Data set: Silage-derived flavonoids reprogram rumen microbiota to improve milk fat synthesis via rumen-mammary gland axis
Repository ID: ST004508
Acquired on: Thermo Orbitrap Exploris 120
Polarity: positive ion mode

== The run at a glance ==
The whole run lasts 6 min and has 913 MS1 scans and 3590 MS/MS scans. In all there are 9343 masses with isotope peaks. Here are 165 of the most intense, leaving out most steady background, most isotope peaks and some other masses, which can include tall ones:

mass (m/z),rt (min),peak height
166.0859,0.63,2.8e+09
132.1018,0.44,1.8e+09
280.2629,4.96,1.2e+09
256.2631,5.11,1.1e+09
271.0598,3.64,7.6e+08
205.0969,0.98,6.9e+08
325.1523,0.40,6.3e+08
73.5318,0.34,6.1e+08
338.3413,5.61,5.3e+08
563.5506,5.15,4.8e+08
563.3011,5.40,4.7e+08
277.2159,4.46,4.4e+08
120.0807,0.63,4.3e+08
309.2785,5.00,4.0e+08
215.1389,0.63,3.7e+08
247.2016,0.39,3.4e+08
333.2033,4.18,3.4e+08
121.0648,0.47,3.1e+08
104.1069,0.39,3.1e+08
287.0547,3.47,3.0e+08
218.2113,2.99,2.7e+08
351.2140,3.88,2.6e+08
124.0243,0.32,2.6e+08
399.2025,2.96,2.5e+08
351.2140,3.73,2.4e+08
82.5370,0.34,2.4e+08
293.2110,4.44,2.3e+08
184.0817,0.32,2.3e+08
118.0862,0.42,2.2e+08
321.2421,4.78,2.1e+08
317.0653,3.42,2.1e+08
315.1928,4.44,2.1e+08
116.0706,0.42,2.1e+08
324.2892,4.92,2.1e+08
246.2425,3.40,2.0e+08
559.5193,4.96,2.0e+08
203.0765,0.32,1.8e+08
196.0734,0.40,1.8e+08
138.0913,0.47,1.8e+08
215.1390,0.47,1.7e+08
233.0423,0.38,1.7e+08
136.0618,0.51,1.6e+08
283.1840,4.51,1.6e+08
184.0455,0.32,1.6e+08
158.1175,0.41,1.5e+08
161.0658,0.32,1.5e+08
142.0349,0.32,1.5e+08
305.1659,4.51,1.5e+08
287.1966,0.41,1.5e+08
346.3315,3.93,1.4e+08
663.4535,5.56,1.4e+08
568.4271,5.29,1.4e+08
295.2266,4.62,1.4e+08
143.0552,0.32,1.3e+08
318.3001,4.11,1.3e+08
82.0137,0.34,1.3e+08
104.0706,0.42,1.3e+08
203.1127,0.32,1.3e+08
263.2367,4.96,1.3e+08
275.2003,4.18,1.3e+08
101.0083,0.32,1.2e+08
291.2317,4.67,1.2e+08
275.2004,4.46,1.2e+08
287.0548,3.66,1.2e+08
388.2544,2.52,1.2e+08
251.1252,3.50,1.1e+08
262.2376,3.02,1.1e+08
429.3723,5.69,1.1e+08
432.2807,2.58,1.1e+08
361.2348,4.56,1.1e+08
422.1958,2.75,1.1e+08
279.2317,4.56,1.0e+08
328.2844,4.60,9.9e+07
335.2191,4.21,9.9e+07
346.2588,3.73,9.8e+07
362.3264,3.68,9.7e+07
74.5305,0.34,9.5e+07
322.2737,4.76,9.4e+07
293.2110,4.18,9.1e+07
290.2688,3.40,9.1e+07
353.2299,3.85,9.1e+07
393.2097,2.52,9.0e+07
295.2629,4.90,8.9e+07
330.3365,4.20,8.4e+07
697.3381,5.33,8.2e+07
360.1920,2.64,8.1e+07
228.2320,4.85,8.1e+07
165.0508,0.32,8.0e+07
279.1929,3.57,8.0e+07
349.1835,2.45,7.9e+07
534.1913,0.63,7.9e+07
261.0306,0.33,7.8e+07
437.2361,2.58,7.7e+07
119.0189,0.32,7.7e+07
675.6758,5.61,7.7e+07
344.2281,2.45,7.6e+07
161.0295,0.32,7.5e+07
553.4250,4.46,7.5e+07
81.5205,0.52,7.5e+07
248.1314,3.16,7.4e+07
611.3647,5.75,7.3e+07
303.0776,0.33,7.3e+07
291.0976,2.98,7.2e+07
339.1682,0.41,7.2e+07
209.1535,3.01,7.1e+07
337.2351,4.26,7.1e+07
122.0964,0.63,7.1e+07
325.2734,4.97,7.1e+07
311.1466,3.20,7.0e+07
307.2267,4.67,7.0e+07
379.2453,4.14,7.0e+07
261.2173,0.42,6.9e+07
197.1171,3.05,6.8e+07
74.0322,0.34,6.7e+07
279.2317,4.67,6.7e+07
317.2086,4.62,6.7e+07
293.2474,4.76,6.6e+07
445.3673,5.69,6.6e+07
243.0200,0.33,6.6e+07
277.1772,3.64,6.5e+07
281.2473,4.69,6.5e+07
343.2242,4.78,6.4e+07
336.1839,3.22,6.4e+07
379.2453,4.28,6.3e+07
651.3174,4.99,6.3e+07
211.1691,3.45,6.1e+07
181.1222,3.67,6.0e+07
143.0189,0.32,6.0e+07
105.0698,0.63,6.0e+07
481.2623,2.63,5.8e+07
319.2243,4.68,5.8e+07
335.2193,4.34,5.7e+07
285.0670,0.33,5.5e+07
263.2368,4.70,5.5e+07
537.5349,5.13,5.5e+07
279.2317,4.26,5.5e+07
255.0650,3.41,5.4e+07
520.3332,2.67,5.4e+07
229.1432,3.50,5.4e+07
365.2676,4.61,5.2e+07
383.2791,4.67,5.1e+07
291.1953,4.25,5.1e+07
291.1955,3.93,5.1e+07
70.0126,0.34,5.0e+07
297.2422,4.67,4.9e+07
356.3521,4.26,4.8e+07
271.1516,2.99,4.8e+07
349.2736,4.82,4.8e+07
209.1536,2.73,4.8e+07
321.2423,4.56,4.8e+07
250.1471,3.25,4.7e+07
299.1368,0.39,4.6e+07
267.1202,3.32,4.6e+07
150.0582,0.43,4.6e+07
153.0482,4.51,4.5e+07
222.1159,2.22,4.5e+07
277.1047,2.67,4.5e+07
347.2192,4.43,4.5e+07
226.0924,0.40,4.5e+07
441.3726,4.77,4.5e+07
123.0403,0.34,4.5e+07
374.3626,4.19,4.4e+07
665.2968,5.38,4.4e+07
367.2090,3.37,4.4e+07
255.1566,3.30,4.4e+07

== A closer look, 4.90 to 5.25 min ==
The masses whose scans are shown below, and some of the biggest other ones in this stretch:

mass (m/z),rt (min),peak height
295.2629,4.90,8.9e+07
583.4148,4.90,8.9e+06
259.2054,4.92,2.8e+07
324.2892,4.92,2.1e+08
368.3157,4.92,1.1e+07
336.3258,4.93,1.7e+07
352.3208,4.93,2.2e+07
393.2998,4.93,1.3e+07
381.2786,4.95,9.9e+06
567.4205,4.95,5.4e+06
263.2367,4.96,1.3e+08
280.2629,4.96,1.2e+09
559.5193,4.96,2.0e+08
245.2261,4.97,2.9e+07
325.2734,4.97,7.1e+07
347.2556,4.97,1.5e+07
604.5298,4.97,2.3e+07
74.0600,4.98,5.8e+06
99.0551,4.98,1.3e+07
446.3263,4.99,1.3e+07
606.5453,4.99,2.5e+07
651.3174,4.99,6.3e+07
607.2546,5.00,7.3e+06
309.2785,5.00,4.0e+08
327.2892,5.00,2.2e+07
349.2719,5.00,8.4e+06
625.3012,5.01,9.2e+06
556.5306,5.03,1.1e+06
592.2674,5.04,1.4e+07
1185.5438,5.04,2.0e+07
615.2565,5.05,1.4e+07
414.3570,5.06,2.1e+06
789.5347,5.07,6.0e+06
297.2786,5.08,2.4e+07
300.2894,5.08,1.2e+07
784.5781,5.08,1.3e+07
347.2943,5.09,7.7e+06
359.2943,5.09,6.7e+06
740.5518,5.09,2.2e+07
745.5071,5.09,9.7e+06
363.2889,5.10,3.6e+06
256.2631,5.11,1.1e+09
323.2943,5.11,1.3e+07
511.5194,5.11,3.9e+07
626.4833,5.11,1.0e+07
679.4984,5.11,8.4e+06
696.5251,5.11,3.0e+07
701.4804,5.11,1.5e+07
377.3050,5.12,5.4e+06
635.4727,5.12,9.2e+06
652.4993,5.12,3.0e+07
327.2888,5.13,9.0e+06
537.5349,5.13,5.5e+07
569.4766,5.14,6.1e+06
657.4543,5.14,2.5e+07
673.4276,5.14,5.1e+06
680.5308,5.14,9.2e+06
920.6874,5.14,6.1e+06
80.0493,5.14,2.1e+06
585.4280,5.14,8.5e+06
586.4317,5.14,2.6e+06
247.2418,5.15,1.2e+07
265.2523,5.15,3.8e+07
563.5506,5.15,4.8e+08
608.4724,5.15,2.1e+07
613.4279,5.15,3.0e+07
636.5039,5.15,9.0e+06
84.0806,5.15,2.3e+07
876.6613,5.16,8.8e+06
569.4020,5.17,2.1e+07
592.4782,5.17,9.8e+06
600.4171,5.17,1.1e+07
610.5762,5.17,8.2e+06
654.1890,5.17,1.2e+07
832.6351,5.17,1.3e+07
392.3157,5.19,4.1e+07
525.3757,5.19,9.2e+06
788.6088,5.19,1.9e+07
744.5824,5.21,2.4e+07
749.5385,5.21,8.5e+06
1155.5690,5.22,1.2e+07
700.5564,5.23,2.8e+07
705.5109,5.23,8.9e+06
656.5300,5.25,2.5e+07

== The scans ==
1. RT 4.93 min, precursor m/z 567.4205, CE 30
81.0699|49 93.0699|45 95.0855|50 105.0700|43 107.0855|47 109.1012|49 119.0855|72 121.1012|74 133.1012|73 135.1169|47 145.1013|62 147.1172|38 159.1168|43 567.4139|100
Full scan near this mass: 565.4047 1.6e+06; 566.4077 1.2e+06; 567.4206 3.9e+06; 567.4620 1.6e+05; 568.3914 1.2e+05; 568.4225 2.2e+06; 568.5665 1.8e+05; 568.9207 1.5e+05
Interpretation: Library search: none. Candidate ion formulas, none certain: C40H55O2+, score 0.51. If right, neutral C40H54O2, [M+H]+. Assuming C40H55O2+: assigned product ions: 159.1168 C12H15+, 147.1172 C11H15+, 145.1013 C11H13+, 135.1169 C10H15+, 133.1012 C10H13+, 121.1012 C9H13+, 119.0855 C9H11+, 109.1012 C8H13+, 107.0855 C8H11+, 105.0700 C8H9+, 95.0855 C7H11+, 93.0699 C7H9+, 81.0699 C6H9+.

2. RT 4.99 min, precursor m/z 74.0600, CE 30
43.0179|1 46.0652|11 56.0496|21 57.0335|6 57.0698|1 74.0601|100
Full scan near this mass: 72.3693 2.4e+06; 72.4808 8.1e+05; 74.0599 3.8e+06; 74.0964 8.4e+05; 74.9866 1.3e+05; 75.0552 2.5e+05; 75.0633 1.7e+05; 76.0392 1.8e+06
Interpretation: Ion C3H8NO+, likely [M+H]+ of C3H7NO; structure open. Confidence 0.87.
Candidates for C3H7NO [M+H]+, with the chance of each: Aminoacetone, CC(=O)CN (0.22); Propanamide, CCC(N)=O (0.09); 2-aminoprop-2-en-1-ol, C=C(N)CO (0.03); none of these (0.66)
Annotated peaks: 43.0179 C2H3O+; 46.0652 C2H8N+; 56.0496 C3H6N+; 57.0335 C3H5O+; 74.0601 precursor

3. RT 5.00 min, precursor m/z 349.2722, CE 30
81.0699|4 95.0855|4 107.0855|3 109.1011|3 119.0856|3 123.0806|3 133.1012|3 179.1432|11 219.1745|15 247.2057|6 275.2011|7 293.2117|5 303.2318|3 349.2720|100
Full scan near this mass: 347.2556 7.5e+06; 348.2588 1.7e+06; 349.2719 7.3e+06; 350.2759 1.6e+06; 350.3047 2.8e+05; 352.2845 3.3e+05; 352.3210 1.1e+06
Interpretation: Ion formula probably C20H38NaO3+. Another ion of the same compound would help confirm this. Confidence 0.87.
Annotated peaks: 81.0699 C6H9+; 95.0855 C7H11+; 107.0855 C8H11+; 109.1011 C8H13+; 119.0856 C9H11+; 123.0806 C8H11O+; 133.1012 C10H13+; 179.1432 C12H19O+; 247.2057 C17H27O+; 349.2720 precursor

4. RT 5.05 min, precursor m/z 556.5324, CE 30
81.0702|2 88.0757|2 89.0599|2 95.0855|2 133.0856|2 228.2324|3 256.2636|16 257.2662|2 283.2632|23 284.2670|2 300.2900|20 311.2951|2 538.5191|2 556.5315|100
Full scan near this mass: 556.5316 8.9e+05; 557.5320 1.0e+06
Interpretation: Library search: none. No confident formula. By mass alone: 133.0856 C6H13O3+, 95.0855 C7H11+, 89.0599 C4H9O2+, 88.0757 C4H10NO+, 81.0702 C6H9+.

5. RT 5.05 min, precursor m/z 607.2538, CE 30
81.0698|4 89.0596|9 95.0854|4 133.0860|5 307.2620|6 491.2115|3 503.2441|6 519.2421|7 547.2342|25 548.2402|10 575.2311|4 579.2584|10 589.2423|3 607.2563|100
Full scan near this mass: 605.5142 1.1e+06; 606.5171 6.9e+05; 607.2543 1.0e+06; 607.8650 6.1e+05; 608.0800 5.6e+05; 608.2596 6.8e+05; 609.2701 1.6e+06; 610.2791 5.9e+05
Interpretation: Ion formula probably C35H35N4O6+. Confidence 0.53. The spectrum may be mixed.
Annotated peaks: 81.0698 C6H9+; 95.0854 C7H11+; 519.2421 C34H33NO4+•; 547.2342 C33H31N4O4+; 575.2311 C34H31N4O5+; 579.2584 C34H35N4O5+; 607.2563 precursor

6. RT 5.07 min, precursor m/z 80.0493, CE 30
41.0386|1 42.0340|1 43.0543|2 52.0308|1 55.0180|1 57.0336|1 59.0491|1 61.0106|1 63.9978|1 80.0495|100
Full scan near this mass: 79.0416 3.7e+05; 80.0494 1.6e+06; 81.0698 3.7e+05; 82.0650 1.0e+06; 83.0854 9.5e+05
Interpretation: Ion formula probably C5H6N+.

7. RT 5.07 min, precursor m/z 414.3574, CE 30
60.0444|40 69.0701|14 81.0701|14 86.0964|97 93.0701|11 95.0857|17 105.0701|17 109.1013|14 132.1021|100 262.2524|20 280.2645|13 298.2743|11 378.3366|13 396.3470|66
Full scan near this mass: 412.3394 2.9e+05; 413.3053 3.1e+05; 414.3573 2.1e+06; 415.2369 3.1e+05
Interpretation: Ion formula C24H48NO4+; adduct and structure open. This scan alone may not settle the call. Confidence 0.94.
Annotated peaks: 60.0444 C2H6NO+; 69.0701 C5H9+; 81.0701 C6H9+; 86.0964 C5H12N+; 93.0701 C7H9+; 95.0857 C7H11+; 105.0701 C8H9+; 109.1013 C8H13+; 132.1021 C6H14NO2+; 280.2645 C18H34NO+; 298.2743 C18H36NO2+; 378.3366 C24H44NO2+; 396.3470 C24H46NO3+

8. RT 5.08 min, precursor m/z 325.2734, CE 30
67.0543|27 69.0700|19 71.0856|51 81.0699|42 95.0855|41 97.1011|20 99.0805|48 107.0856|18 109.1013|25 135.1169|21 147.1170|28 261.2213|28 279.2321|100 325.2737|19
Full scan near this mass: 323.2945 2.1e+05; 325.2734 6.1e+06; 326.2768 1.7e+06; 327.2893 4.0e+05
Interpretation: Ion C20H37O3+, likely [M+H]+ of C20H36O3; structure open. Confidence 0.94.
Annotated peaks: 67.0543 C5H7+; 69.0700 C5H9+; 71.0856 C5H11+; 81.0699 C6H9+; 95.0855 C7H11+; 97.1011 C7H13+; 99.0805 C6H11O+; 107.0856 C8H11+; 109.1013 C8H13+; 135.1169 C10H15+; 147.1170 C11H15+; 261.2213 C18H29O+; 279.2321 C18H31O2+; 325.2737 precursor

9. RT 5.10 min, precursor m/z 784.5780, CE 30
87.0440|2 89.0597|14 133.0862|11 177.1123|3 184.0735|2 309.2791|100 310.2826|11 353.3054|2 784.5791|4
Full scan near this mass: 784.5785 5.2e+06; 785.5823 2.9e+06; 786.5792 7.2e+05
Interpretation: Ion C40H82NO13+, likely [M+NH4]+ of C40H78O13; structure open. Confidence 0.98.
Candidates for C40H78O13 [M+NH4]+, with the chance of each: CCCCCCCCC=CCCCCCCCC(=O)OCCOCCOCCOCCOCCOCCOCCOCCOCCOCCOCCO (in silico) (0.20); none of these (0.80)
Annotated peaks: 89.0597 C4H9O2+; 133.0862 C6H13O3+; 309.2791 C20H37O2+; 784.5791 precursor

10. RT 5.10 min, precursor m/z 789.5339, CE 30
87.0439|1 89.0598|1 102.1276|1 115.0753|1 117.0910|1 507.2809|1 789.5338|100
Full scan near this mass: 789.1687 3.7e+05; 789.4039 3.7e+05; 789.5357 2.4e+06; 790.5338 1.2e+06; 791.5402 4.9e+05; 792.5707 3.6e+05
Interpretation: Comes out with scan 9, and together they fit one molecule, C40H78O13, as [M+NH4]+ there and [M+Na]+ here. So this ion is probably C40H78NaO13+.
Annotated peaks: 87.0439 C4H7O2+; 89.0598 C4H9O2+; 115.0753 C6H11O2+; 117.0910 C6H13O2+; 507.2809 C24H43O11+; 789.5338 precursor

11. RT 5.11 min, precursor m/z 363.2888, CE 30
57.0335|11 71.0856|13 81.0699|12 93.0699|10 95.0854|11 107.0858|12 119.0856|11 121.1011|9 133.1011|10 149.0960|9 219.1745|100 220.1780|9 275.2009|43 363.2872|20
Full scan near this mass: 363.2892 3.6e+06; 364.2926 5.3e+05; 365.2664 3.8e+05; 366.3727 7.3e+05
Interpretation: Ion formula probably C23H39O3+. Another ion of the same compound would help confirm this. Confidence 0.76.
Annotated peaks: 57.0335 C3H5O+; 71.0856 C5H11+; 81.0699 C6H9+; 93.0699 C7H9+; 95.0854 C7H11+; 107.0858 C8H11+; 119.0856 C9H11+; 121.1011 C9H13+; 133.1011 C10H13+; 149.0960 C10H13O+; 219.1745 C15H23O+; 275.2009 C18H27O2+; 363.2872 precursor

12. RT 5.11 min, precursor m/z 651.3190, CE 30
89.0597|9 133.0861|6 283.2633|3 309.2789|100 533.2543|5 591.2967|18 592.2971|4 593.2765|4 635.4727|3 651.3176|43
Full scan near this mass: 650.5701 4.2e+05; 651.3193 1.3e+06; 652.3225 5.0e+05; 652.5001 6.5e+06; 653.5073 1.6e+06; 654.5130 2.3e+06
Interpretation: Ion formula probably C38H43N4O6+. This scan alone may not settle the call.

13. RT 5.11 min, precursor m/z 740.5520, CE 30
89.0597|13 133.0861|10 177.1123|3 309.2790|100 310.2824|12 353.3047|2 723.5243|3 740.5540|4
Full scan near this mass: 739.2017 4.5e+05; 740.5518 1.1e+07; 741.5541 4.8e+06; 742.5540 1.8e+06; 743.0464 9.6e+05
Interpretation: Ion C38H78NO12+, likely [M+NH4]+ of C38H74O12; structure open. Confidence 1.00.
Candidates for C38H74O12 [M+NH4]+, with the chance of each: CCCCCCCCC=CCCCCCCCC(=O)OCCOCCOCCOCCOCCOCCOCCOCCOCCOCCO (in silico) (0.22); none of these (0.78)
Annotated peaks: 89.0597 C4H9O2+; 133.0861 C6H13O3+; 309.2790 C20H37O2+; 740.5540 precursor

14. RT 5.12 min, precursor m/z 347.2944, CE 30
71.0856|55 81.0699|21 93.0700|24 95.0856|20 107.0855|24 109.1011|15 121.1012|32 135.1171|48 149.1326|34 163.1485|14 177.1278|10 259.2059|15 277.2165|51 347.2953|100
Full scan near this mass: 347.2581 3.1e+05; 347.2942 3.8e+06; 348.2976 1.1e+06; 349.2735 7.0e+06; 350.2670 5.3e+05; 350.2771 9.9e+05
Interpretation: Ion formula C23H39O2+; adduct and structure open. Confidence 0.98.
Annotated peaks: 71.0856 C5H11+; 81.0699 C6H9+; 93.0700 C7H9+; 95.0856 C7H11+; 107.0855 C8H11+; 109.1011 C8H13+; 121.1012 C9H13+; 135.1171 C10H15+; 149.1326 C11H17+; 163.1485 C12H19+; 177.1278 C12H17O+; 259.2059 C18H27O+; 277.2165 C18H29O2+; 347.2953 precursor

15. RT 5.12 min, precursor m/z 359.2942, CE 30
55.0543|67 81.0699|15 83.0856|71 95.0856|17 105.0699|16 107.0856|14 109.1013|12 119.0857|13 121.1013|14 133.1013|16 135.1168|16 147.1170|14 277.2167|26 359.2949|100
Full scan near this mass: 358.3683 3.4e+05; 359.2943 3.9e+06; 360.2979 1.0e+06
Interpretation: Ion formula C24H39O2+; adduct and structure open. Confidence 0.99.
Annotated peaks: 55.0543 C4H7+; 81.0699 C6H9+; 83.0856 C6H11+; 95.0856 C7H11+; 105.0699 C8H9+; 107.0856 C8H11+; 109.1013 C8H13+; 119.0857 C9H11+; 121.1013 C9H13+; 133.1013 C10H13+; 135.1168 C10H15+; 147.1170 C11H15+; 277.2167 C18H29O2+; 359.2949 precursor

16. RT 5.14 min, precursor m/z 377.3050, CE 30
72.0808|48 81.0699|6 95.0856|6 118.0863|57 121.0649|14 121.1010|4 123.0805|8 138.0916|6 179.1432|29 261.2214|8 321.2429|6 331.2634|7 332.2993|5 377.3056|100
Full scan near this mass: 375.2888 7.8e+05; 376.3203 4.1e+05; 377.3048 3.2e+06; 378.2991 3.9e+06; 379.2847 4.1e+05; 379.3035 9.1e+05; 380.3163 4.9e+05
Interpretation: Ion formula probably C24H41O3+. Another ion of the same compound would help confirm this.

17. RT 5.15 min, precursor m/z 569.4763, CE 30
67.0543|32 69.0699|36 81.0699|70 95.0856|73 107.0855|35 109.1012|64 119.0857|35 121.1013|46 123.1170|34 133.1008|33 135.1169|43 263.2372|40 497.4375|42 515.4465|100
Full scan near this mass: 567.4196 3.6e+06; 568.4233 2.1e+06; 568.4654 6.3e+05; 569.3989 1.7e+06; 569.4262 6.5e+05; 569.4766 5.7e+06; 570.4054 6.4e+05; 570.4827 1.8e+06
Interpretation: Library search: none. Candidate ion formulas, none certain: C34H65O6+, score 0.72. If right, neutral C34H64O6, [M+H]+. Assuming C34H65O6+: assigned product ions: 515.4465 C34H59O3+, 263.2372 C18H31O+, 135.1169 C10H15+, 133.1008 C10H13+, 123.1170 C9H15+, 121.1013 C9H13+, 119.0857 C9H11+, 109.1012 C8H13+, 107.0855 C8H11+, 95.0856 C7H11+, 81.0699 C6H9+, 69.0699 C5H9+, 67.0543 C5H7+. Neutral losses: 3 H2O to 515.4465.

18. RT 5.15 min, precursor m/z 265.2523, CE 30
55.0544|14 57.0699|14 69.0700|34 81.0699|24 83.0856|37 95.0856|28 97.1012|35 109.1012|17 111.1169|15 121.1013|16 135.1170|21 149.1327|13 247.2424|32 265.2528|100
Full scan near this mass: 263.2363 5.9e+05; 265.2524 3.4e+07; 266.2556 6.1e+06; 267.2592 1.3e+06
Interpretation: Ion formula C18H33O+; adduct and structure open. Confidence 1.00.
Annotated peaks: 55.0544 C4H7+; 57.0699 C4H9+; 69.0700 C5H9+; 81.0699 C6H9+; 83.0856 C6H11+; 95.0856 C7H11+; 97.1012 C7H13+; 109.1012 C8H13+; 111.1169 C8H15+; 121.1013 C9H13+; 135.1170 C10H15+; 149.1327 C11H17+; 247.2424 C18H31+; 265.2528 precursor

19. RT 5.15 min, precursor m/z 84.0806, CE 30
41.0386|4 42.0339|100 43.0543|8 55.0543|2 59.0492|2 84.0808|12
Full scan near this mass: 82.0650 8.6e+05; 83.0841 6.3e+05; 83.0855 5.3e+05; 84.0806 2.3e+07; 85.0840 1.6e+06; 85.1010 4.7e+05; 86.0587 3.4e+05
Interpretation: Ion C5H10N+, likely [M+H]+ of C5H9N; structure open. Confidence 0.89.
Candidates for C5H9N [M+H]+, with the chance of each: Isovaleronitrile, CC(C)CC#N (0.32); none of these (0.68)
Annotated peaks: 42.0339 C2H4N+; 43.0543 C3H7+; 84.0808 precursor

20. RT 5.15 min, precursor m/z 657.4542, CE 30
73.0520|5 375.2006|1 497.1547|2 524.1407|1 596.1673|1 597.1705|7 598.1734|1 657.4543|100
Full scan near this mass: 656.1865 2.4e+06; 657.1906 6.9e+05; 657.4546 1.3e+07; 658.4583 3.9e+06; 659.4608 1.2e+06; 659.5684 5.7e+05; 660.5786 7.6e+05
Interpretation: Ion formula C34H66NaO10+; adduct and structure open. Another ion of the same compound would help confirm this.

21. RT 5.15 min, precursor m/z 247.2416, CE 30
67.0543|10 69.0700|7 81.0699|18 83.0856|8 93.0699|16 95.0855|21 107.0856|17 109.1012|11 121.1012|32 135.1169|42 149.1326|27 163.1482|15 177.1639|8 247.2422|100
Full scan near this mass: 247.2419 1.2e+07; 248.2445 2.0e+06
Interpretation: Appears at about the same time as scan 18, which has this ion among its fragments, so it may be a piece broken off in the ion source. Going by this scan only: Ion formula C18H31+; adduct and structure open. Confidence 1.00.
Annotated peaks: 67.0543 C5H7+; 69.0700 C5H9+; 81.0699 C6H9+; 83.0856 C6H11+; 93.0699 C7H9+; 95.0855 C7H11+; 107.0856 C8H11+; 109.1012 C8H13+; 121.1012 C9H13+; 135.1169 C10H15+; 149.1326 C11H17+; 163.1482 C12H19+; 177.1639 C13H21+; 247.2422 precursor

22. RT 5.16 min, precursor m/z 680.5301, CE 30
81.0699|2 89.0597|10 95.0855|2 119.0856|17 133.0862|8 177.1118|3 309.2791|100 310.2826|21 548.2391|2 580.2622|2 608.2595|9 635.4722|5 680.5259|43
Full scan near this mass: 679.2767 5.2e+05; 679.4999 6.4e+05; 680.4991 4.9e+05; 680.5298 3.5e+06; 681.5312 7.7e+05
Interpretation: Ion C36H74NO10+, likely [M+NH4]+ of C36H70O10; structure open. Confidence 0.96.
Candidates for C36H70O10 [M+NH4]+, with the chance of each: CCCCCCCCC=CCCCCCCCC(=O)OCCOCCOCCOCCOCCOCCOCCOCCOCC (in silico) (0.20); none of these (0.80)
Annotated peaks: 119.0856 C9H11+; 309.2791 C20H37O2+; 635.4722 C34H67O10+; 680.5259 precursor

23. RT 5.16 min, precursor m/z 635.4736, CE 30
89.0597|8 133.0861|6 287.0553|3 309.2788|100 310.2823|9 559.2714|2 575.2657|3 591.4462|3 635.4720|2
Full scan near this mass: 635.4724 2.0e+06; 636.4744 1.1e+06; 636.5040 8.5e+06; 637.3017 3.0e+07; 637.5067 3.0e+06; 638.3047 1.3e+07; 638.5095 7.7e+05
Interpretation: Appears at about the same time as scan 20, and together they fit one molecule, C34H66O10, as [M+Na]+ there and [M+H]+ here. Tentatively CCCCCCCCC=CCCCCCCCC(=O)OCCOCCOCCOCCOCCOCCOCCOCCO or a related isomer (C34H66O10, [M+H]+). Confidence 0.66. Likely class: Fatty Acyls.
Annotated peaks: 309.2788 C20H37O2+; 635.4720 precursor

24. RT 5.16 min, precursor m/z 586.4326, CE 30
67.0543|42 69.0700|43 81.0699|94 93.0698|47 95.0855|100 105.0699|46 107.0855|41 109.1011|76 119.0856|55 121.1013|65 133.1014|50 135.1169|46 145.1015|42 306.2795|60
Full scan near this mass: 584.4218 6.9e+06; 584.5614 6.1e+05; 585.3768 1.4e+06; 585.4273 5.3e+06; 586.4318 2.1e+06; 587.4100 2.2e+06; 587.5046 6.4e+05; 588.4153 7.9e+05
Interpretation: [M+H]+ of C40H56O3; probably Antheraxanthin, CC(C=CC=C(C)C=CC1=C(C)CC(O)CC1(C)C)=CC=CC=C(C)C=CC=C(C)C=CC12OC1(C)CC(O)CC2(C)C or a near isomer. What was isolated is the M+1 isotope of that ion. Confidence 0.72.

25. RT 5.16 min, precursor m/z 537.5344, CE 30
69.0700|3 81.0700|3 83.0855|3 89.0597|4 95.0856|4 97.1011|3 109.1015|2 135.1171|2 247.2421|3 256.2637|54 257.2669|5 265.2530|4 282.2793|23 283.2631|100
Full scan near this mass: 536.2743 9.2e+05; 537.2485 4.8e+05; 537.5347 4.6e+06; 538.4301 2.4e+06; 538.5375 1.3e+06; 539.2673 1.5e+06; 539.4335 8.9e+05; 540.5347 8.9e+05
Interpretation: Ion formula probably C34H69N2O2+. Confidence 0.90.
Annotated peaks: 95.0856 C7H11+; 256.2637 C16H34NO+; 282.2793 C18H36NO+; 283.2631 C18H35O2+

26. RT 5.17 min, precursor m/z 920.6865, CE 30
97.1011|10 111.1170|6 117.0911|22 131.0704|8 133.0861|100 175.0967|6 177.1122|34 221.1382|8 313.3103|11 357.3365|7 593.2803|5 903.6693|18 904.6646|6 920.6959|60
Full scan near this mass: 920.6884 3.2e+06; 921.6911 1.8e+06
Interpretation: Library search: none. No confident formula. By mass alone: 133.0861 C6H13O3+, 131.0704 C6H11O3+, 117.0911 C6H13O2+, 111.1170 C8H15+, 97.1011 C7H13+. Often a marker: 133.0861 (polyethylene glycol unit); isomers are possible.

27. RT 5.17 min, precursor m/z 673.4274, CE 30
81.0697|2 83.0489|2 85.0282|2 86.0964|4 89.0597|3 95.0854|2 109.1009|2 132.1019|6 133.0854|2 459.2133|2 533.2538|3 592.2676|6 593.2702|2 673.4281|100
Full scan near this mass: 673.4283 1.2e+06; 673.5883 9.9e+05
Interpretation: Elutes with scan 23, and the two masses fit one molecule, C34H66O10, as [M+H]+ there and [M+K]+ here. From this scan alone: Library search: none. No confident formula. By mass alone: 132.1019 C6H14NO2+, 109.1009 C8H13+, 95.0854 C7H11+, 89.0597 C4H9O2+, 86.0964 C5H12N+, 85.0282 C4H5O2+, 83.0489 C5H7O+, 81.0697 C6H9+. Often a marker: 89.0597 (polyethylene glycol unit), 86.0964 (leucine or isoleucine immonium); isomers are possible.

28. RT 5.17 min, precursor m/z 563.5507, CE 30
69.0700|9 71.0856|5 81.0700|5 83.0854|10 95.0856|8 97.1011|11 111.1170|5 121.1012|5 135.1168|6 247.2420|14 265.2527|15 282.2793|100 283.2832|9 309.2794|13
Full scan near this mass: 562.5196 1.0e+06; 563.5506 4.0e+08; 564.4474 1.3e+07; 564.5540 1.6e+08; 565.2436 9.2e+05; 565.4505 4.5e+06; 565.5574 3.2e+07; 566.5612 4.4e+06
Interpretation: Ion formula C36H71N2O2+; adduct and structure open. Confidence 1.00. Likely class: Fatty Acyls.
Annotated peaks: 69.0700 C5H9+; 71.0856 C5H11+; 81.0700 C6H9+; 83.0854 C6H11+; 95.0856 C7H11+; 97.1011 C7H13+; 111.1170 C8H15+; 121.1012 C9H13+; 135.1168 C10H15+; 247.2420 C18H31+; 265.2527 C18H33O+; 282.2793 C18H36NO+; 309.2794 C20H37O2+

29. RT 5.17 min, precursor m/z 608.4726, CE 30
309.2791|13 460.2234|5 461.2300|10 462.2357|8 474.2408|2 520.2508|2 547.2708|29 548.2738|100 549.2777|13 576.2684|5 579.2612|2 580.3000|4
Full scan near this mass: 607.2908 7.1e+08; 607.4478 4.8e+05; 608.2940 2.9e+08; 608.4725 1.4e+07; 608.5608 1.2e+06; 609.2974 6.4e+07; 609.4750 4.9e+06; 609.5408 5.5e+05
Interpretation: Ion formula probably C32H66NO9+. Another ion of the same compound would help confirm this. The spectrum may be mixed.

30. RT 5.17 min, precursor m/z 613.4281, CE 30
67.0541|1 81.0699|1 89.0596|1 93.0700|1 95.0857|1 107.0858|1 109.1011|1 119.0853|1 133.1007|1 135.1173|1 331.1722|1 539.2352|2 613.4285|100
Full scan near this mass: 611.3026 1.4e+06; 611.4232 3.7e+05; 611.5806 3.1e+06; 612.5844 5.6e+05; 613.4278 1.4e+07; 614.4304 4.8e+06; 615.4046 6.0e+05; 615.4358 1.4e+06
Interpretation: Ion formula probably C32H62NaO9+. Another ion of the same compound would help confirm this. Confidence 0.74.
Annotated peaks: 67.0541 C5H7+; 81.0699 C6H9+; 93.0700 C7H9+; 95.0857 C7H11+; 107.0858 C8H11+; 109.1011 C8H13+; 119.0853 C9H11+; 133.1007 C10H13+; 135.1173 C10H15+; 331.1722 C14H28NaO7+; 613.4285 precursor

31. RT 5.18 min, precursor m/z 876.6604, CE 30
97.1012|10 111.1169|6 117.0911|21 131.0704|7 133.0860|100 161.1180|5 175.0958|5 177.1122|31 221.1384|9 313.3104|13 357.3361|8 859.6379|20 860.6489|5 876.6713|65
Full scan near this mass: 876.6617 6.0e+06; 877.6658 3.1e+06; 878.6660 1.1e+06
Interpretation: Tentatively CCCCCCCCCCCCCCCCOCCOCCOCCOCCOCCOCCOCCOCCOCCOCCOCCOCCOCCOCCO or a related isomer (C44H90O15, [M+NH4]+). Confidence 0.51.
Candidates for C44H90O15 [M+NH4]+, with the chance of each: CCCCCCCCCCCCCCCCOCCOCCOCCOCCOCCOCCOCCOCCOCCOCCOCCOCCOCCOCCO (0.33); none of these (0.67)
Annotated peaks: 97.1012 C7H13+; 111.1169 C8H15+; 117.0911 C6H13O2+; 131.0704 C6H11O3+; 133.0860 C6H13O3+; 161.1180 C8H17O3+; 175.0958 C8H15O4+; 177.1122 C8H17O4+; 221.1384 C10H21O5+; 313.3104 C20H41O2+; 357.3361 C22H45O3+; 859.6379 C44H91O15+; 876.6713 precursor

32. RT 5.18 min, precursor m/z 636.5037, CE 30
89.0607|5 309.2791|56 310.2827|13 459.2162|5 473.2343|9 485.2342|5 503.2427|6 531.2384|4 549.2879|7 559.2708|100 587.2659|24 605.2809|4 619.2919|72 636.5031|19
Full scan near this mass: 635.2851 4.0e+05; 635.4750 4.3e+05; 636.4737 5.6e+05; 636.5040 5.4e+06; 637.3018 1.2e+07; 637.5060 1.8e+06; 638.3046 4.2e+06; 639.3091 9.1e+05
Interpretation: Ion formula probably C34H70NO9+. Another ion of the same compound would help confirm this. Some main peaks are unassigned, so the spectrum may be mixed. The spectrum may be mixed.

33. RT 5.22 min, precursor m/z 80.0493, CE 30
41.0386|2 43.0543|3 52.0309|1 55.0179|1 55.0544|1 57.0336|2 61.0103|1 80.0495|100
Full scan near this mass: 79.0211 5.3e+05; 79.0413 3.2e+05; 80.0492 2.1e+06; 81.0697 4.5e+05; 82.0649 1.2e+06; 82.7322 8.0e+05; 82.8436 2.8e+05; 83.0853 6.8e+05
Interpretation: Ion formula probably C5H6N+.

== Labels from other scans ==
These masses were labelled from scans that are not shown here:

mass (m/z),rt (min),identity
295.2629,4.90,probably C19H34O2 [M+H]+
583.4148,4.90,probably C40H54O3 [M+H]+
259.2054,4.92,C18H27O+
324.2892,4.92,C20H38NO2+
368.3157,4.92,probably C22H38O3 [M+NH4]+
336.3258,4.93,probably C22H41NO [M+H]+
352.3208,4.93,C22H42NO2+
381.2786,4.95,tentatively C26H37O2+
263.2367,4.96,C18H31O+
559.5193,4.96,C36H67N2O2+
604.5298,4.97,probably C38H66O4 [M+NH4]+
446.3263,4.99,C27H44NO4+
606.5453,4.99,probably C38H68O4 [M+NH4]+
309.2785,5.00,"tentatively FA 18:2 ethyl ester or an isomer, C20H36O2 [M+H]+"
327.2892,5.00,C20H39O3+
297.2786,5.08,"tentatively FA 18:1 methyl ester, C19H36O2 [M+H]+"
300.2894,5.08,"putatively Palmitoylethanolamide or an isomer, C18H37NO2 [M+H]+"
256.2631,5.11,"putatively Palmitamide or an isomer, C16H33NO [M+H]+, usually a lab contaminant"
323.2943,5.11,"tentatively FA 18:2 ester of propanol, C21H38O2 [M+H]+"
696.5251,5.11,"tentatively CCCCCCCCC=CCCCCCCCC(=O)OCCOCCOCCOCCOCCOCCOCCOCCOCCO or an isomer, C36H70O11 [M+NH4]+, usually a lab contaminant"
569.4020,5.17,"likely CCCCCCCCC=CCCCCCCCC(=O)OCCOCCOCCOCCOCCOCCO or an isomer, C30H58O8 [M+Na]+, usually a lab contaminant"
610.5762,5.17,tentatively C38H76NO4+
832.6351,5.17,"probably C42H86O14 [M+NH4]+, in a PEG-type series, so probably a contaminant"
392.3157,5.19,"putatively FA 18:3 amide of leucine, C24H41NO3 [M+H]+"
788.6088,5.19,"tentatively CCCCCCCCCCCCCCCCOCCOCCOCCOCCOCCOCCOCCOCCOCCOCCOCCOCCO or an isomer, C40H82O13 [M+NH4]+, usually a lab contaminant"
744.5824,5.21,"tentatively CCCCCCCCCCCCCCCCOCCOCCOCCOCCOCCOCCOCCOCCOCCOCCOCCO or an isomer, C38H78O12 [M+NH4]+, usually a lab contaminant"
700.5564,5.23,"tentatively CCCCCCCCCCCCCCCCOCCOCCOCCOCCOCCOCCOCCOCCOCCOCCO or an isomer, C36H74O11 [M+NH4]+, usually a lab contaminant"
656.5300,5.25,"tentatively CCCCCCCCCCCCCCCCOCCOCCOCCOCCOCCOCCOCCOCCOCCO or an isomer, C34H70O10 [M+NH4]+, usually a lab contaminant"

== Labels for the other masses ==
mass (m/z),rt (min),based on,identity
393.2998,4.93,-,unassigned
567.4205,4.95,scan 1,unassigned
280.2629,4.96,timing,probably [M+NH4]+ of the molecule that gives 263.2367 (C18H30O)
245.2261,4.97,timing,probably [M+H-H2O]+ of the molecule that gives 263.2367 (C18H30O)
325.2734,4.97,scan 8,probably C20H36O3 [M+H]+
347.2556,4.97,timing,probably [M+Na]+ of the molecule that gives 325.2734 (C20H36O3)
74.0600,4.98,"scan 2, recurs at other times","probably C3H7NO [M+H]+ (perhaps background, or a peak's tail)"
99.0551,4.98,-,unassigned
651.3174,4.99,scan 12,tentatively C38H43N4O6+
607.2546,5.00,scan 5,tentatively C35H35N4O6+ (the spectrum may be mixed)
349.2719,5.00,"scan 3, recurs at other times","tentatively C20H38NaO3+ (perhaps background, or a peak's tail)"
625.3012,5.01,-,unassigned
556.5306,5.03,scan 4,unassigned
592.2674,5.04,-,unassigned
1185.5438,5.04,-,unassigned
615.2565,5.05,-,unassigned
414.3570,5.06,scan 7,probably C24H48NO4+
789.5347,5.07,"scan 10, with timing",probably [M+Na]+ of the molecule that gives 784.5781 (C40H78O13)
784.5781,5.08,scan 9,probably C40H78O13 [M+NH4]+
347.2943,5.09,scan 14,C23H39O2+
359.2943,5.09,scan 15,C24H39O2+
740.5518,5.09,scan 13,probably C38H74O12 [M+NH4]+
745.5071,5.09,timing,probably [M+Na]+ of the molecule that gives 740.5518 (C38H74O12)
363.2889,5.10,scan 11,tentatively C23H39O3+
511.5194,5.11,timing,"probably [2M+H]+ of the molecule that gives 256.2631 (putatively Palmitamide or an isomer), usually a lab contaminant"
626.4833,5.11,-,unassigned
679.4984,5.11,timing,"probably [M+H]+ of the molecule that gives 696.5251 (C36H70O11), usually a lab contaminant"
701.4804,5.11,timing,"probably [M+Na]+ of the molecule that gives 696.5251 (C36H70O11), usually a lab contaminant"
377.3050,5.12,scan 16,tentatively C24H41O3+
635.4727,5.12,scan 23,"tentatively CCCCCCCCC=CCCCCCCCC(=O)OCCOCCOCCOCCOCCOCCOCCOCCO or an isomer, C34H66O10 [M+H]+, usually a lab contaminant"
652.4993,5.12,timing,"probably [M+NH4]+ of the molecule that gives 635.4727 (C34H66O10), usually a lab contaminant"
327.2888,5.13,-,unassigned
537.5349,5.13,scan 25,tentatively C34H69N2O2+
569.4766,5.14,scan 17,unassigned
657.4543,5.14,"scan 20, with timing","probably [M+Na]+ of the molecule that gives 635.4727 (C34H66O10), usually a lab contaminant"
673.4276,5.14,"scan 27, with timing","probably [M+K]+ of the molecule that gives 635.4727 (C34H66O10), usually a lab contaminant"
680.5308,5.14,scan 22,"probably C36H70O10 [M+NH4]+, in a PEG-type series, so probably a contaminant"
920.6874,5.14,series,"probably a PEG-type polymer or detergent, in a series 44.026 Da apart in neutral mass"
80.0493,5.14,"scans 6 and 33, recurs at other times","tentatively C5H6N+ (perhaps background, or a peak's tail)"
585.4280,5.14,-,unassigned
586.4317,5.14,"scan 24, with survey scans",probably an isotope peak of 585.4280
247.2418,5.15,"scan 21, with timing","C18H31+, probably an in-source fragment of the molecule that gives 563.5506 (C36H71N2O2+)"
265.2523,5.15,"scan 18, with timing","C18H33O+, probably an in-source fragment of the molecule that gives 563.5506 (C36H71N2O2+)"
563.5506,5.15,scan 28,C36H71N2O2+
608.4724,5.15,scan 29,tentatively C32H66NO9+ (the spectrum may be mixed)
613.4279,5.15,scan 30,"tentatively C32H62NaO9+, in a PEG-type series, so probably a contaminant"
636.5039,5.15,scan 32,"tentatively C34H70NO9+ (the spectrum may be mixed), in a PEG-type series, so probably a contaminant"
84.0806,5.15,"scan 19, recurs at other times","probably C5H9N [M+H]+ (perhaps background, or a peak's tail)"
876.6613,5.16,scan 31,"tentatively CCCCCCCCCCCCCCCCOCCOCCOCCOCCOCCOCCOCCOCCOCCOCCOCCOCCOCCOCCO or an isomer, C44H90O15 [M+NH4]+, usually a lab contaminant"
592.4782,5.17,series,"probably a PEG-type polymer or detergent, in a series 44.026 Da apart in neutral mass"
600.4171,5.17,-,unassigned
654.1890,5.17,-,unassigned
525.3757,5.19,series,"probably a PEG-type polymer or detergent, in a series 44.026 Da apart in neutral mass"
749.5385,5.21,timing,"probably [M+Na]+ of the molecule that gives 744.5824 (C38H78O12), usually a lab contaminant"
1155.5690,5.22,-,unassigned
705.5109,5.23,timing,"probably [M+Na]+ of the molecule that gives 700.5564 (C36H74O11), usually a lab contaminant"

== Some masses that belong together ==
- At 4.96 min, 3 masses probably come from one molecule, C18H30O: 263.2367 [M+H]+, 280.2629 [M+NH4]+ and 245.2261 [M+H-H2O]+.
- At 4.97 min, 2 masses probably come from one molecule, C20H36O3: 325.2734 [M+H]+ and 347.2556 [M+Na]+.
- At 5.08 min, 2 masses probably come from one molecule, C40H78O13: 784.5781 [M+NH4]+ and 789.5347 [M+Na]+.
- At 5.09 min, 2 masses probably come from one molecule, C38H74O12: 740.5518 [M+NH4]+ and 745.5071 [M+Na]+.
- At 5.11 min, 2 masses probably come from one molecule, putatively Palmitamide or an isomer (C16H33NO), usually a lab contaminant: 256.2631 [M+H]+ and 511.5194 [2M+H]+.
- At 5.11 min, 3 masses probably come from one molecule, tentatively CCCCCCCCC=CCCCCCCCC(=O)OCCOCCOCCOCCOCCOCCOCCOCCOCCO or an isomer (C36H70O11), usually a lab contaminant: 696.5251 [M+NH4]+, 679.4984 [M+H]+ and 701.4804 [M+Na]+.
- At 5.12 min, 4 masses probably come from one molecule, tentatively CCCCCCCCC=CCCCCCCCC(=O)OCCOCCOCCOCCOCCOCCOCCOCCO or an isomer (C34H66O10), usually a lab contaminant: 635.4727 [M+H]+, 657.4543 [M+Na]+, 652.4993 [M+NH4]+ and 673.4276 [M+K]+.
- At 5.21 min, 2 masses probably come from one molecule, tentatively CCCCCCCCCCCCCCCCOCCOCCOCCOCCOCCOCCOCCOCCOCCOCCOCCO or an isomer (C38H78O12), usually a lab contaminant: 744.5824 [M+NH4]+ and 749.5385 [M+Na]+.
- At 5.23 min, 2 masses probably come from one molecule, tentatively CCCCCCCCCCCCCCCCOCCOCCOCCOCCOCCOCCOCCOCCOCCOCCO or an isomer (C36H74O11), usually a lab contaminant: 700.5564 [M+NH4]+ and 705.5109 [M+Na]+.